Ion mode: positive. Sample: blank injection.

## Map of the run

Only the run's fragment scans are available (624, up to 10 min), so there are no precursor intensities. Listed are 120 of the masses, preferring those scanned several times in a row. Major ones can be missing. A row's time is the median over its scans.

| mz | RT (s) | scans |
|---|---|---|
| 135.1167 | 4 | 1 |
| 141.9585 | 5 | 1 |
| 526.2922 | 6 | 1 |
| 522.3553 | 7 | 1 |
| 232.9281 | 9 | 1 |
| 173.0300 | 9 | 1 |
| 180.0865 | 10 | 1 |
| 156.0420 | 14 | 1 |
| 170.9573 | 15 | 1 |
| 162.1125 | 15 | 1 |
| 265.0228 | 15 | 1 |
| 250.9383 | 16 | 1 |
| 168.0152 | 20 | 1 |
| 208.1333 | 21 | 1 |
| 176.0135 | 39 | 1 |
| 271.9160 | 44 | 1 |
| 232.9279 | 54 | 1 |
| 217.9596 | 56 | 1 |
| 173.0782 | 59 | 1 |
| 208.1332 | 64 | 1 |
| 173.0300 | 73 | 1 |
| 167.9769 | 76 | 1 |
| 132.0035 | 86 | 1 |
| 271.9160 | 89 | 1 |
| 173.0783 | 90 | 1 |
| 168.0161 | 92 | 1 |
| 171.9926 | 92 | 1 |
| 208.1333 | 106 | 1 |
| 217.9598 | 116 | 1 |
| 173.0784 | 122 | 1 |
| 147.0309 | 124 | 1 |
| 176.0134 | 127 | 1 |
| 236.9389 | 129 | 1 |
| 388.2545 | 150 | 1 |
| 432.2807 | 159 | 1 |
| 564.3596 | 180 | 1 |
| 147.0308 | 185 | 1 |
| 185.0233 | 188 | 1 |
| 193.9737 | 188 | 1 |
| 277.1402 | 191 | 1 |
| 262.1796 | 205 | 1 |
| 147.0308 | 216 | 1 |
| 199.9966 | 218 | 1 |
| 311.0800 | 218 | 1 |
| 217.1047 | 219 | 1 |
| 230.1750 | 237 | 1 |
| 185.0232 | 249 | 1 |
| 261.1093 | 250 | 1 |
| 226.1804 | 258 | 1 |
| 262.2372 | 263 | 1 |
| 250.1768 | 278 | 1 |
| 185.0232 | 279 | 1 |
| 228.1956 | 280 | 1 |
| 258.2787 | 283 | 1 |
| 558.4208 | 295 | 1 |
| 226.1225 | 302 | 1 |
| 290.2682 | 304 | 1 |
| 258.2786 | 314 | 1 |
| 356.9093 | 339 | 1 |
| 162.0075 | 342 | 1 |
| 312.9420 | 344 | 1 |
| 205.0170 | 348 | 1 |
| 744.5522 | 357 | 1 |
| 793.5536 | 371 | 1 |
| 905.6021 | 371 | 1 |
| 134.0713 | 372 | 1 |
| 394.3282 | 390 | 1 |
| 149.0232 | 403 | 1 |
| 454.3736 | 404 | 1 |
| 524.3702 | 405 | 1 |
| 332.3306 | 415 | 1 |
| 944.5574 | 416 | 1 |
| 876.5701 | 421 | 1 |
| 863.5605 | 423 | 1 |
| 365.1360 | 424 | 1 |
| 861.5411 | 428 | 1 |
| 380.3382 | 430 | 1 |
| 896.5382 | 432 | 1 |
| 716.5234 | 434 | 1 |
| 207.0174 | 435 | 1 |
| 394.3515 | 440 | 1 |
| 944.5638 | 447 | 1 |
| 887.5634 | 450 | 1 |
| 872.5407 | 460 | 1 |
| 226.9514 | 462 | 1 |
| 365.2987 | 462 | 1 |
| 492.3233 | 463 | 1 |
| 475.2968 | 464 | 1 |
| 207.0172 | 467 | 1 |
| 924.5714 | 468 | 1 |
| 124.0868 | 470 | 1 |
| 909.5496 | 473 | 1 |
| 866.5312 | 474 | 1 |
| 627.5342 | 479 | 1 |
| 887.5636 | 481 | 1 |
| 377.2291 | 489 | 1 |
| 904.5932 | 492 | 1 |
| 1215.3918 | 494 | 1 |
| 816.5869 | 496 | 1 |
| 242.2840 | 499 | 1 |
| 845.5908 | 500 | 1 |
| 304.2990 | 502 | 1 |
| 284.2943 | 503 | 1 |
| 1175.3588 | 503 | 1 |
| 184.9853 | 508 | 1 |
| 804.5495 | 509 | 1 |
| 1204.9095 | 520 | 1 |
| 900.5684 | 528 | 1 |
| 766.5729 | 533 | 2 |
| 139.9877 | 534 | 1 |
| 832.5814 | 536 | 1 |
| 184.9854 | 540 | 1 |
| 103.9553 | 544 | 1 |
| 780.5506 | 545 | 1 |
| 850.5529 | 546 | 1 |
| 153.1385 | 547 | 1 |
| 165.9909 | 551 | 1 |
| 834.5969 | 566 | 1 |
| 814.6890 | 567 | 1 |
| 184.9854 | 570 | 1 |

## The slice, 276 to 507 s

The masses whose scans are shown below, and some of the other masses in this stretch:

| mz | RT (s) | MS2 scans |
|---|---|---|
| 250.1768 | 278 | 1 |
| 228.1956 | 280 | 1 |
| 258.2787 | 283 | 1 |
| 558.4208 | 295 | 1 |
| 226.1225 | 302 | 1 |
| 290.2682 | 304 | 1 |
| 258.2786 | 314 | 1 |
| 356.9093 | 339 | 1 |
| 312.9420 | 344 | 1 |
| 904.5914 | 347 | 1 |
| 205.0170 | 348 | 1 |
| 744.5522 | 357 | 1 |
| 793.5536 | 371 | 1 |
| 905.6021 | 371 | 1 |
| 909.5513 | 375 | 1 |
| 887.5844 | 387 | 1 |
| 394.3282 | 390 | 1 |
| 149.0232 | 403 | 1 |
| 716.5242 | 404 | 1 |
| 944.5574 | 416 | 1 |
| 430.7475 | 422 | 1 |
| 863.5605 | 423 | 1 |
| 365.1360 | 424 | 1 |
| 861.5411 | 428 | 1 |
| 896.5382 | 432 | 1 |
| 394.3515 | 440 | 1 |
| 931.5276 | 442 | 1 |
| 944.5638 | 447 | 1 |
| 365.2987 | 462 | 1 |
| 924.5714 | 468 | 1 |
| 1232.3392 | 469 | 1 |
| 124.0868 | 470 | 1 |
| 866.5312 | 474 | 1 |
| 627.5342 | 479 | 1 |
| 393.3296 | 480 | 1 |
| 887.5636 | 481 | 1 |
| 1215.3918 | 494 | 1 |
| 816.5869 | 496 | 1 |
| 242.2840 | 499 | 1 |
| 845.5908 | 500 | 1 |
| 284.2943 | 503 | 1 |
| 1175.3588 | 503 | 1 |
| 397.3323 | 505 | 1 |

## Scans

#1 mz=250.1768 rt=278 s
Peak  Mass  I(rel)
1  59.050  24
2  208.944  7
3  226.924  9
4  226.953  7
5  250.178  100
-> Composition C13H25NNaO2+; not identified further. This ion alone may not settle the call. Confidence 0.93.
Assigned peaks: 59.050 C3H7O+ | 250.178 C13H25NNaO2+ (precursor)

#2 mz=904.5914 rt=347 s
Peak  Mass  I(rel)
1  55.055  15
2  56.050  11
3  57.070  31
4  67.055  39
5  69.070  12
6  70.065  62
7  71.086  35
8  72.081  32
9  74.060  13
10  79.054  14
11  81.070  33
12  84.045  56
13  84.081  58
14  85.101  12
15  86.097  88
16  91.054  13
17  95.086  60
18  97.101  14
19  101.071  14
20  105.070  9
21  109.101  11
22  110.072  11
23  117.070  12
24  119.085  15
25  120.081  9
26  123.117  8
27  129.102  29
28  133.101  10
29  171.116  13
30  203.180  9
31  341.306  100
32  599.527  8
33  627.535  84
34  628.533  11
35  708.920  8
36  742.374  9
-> The ion is best explained as C47H87NO13P+.
Assigned peaks: 55.055 C4H7+ | 56.050 C3H6N+ | 57.070 C4H9+ | 67.055 C5H7+ | 69.070 C5H9+ | 70.065 C4H8N+ | 71.086 C5H11+ | 72.081 C4H10N+ | 74.060 C3H8NO+ | 79.054 C6H7+ | 81.070 C6H9+ | 84.045 C4H6NO+ | 84.081 C5H10N+ | 85.101 C6H13+ | 86.097 C5H12N+ | 91.054 C7H7+ | 95.086 C7H11+ | 97.101 C7H13+ | 105.070 C8H9+ | 109.101 C8H13+ | 117.070 C9H9+ | 119.085 C9H11+ | 120.081 C8H10N+ | 123.117 C9H15+ | 133.101 C10H13+ | 171.116 C13H15+ | 203.180 C15H23+ | 341.306 C21H41O3+ | 599.527 C36H71O6+ | 627.535 C41H71O4+ | 628.533 C40H70NO4+

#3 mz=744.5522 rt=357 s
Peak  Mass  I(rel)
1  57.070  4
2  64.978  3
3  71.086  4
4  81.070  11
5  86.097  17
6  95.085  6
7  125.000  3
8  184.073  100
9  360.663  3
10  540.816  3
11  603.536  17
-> Composition C41H79NO8P+; not identified further. Confidence 0.99.
Assigned peaks: 81.070 C6H9+ | 86.097 C5H12N+ | 95.085 C7H11+ | 184.073 C5H15NO4P+ | 603.536 C39H71O4+

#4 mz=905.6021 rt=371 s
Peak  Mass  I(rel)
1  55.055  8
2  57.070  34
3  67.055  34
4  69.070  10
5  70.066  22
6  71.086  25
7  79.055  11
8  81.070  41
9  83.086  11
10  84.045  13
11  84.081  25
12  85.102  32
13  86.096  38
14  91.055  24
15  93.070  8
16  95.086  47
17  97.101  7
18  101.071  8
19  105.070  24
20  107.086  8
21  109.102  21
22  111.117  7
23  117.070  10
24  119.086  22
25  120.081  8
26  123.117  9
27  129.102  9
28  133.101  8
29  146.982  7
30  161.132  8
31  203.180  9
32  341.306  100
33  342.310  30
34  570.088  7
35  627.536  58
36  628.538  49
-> Unknown.

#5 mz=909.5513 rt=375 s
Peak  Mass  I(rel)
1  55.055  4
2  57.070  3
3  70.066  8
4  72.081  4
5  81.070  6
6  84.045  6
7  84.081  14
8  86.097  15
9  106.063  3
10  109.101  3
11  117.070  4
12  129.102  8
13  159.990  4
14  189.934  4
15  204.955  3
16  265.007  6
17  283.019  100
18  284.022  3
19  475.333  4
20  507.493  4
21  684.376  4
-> Not annotated.

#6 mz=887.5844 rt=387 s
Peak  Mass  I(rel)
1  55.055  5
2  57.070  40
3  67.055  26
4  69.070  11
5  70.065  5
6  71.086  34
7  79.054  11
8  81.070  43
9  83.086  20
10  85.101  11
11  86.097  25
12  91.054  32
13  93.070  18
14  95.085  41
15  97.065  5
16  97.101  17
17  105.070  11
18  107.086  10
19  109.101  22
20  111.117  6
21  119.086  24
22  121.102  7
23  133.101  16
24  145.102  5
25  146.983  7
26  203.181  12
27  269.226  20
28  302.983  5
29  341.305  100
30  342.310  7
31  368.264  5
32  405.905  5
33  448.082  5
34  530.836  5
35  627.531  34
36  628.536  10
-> Not annotated.

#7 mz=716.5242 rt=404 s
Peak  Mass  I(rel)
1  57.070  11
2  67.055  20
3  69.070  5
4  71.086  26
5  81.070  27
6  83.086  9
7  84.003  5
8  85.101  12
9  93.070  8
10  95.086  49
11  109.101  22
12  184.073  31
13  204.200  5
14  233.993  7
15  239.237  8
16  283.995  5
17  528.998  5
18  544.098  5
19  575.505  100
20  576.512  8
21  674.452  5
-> Composition C39H75NO8P+; not identified further. This scan alone may not settle the call. Confidence 0.91.
Assigned peaks: 57.070 C4H9+ | 67.055 C5H7+ | 69.070 C5H9+ | 71.086 C5H11+ | 81.070 C6H9+ | 83.086 C6H11+ | 85.101 C6H13+ | 93.070 C7H9+ | 95.086 C7H11+ | 109.101 C8H13+ | 184.073 C5H15NO4P+ | 239.237 C16H31O+ | 575.505 C37H67O4+ | 576.512 C33H71NO4P+

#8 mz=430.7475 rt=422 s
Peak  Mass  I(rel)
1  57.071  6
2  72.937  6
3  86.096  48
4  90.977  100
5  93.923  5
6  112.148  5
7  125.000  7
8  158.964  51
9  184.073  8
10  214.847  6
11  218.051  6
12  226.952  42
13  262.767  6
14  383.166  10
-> Unknown.

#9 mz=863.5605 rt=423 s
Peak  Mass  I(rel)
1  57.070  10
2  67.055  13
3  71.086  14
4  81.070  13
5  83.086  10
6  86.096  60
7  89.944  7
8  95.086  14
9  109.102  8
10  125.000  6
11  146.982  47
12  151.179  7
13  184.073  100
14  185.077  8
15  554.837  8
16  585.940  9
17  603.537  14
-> Unknown.

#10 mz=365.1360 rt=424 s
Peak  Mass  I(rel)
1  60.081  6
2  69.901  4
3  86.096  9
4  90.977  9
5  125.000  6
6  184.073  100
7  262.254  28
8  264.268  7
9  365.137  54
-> No annotation.

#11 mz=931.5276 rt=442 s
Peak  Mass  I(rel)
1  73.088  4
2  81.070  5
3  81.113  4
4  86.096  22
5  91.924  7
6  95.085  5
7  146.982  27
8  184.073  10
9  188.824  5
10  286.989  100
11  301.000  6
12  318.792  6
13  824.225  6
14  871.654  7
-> No confident match or formula.

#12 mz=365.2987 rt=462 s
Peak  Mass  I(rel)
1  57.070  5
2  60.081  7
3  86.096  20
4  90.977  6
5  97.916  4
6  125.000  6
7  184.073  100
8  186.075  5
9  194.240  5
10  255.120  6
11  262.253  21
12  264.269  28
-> Not annotated.

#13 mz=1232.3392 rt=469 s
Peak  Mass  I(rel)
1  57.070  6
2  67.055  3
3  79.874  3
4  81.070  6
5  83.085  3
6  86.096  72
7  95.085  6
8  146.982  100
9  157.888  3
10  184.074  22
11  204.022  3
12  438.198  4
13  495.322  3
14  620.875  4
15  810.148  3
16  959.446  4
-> Unassigned.

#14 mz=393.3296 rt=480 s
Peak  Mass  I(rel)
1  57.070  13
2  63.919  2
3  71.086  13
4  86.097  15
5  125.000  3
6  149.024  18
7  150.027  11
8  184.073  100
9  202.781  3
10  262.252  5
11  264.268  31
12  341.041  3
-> Unassigned.

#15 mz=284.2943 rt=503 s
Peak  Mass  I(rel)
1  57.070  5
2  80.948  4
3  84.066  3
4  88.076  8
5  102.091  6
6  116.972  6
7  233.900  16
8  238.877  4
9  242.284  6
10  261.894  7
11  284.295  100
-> Precursor loses C2H2O to 242.284.

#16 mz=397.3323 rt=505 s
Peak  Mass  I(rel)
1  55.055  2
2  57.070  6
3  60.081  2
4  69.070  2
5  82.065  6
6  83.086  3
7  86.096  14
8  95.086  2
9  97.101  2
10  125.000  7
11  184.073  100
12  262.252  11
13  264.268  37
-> Not annotated.

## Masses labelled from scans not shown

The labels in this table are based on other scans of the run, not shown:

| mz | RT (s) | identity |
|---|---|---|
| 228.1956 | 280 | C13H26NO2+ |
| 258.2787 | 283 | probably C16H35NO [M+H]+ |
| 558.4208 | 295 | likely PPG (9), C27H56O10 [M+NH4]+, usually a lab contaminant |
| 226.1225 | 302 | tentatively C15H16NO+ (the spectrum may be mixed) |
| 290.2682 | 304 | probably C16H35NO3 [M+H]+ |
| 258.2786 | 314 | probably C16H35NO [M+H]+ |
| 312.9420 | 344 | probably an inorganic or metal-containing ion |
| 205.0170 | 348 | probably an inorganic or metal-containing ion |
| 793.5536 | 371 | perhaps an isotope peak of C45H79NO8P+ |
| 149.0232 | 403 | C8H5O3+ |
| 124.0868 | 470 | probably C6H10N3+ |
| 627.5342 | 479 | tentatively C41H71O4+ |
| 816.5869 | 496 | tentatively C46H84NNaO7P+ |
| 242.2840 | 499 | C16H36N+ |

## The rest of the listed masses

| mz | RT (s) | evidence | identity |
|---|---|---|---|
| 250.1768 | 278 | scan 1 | probably C13H25NNaO2+ |
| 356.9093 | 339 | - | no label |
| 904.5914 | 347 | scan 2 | C47H87NO13P+ |
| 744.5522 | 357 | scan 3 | C41H79NO8P+ |
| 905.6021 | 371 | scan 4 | no label |
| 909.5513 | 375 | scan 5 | no label |
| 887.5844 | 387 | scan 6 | no label |
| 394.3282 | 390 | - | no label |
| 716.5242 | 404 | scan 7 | probably C39H75NO8P+ |
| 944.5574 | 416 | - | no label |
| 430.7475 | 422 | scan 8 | no label |
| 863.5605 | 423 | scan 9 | no label |
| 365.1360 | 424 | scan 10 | no label |
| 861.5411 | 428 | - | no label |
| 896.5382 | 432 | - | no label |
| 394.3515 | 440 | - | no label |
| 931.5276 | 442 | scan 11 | no label |
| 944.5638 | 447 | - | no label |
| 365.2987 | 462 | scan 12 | no label |
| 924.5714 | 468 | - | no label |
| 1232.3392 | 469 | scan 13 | no label |
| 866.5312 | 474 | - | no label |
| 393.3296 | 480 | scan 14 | no label |
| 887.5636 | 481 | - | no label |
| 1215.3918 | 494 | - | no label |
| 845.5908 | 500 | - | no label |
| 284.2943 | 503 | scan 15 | no label |
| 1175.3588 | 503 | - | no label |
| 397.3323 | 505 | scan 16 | no label |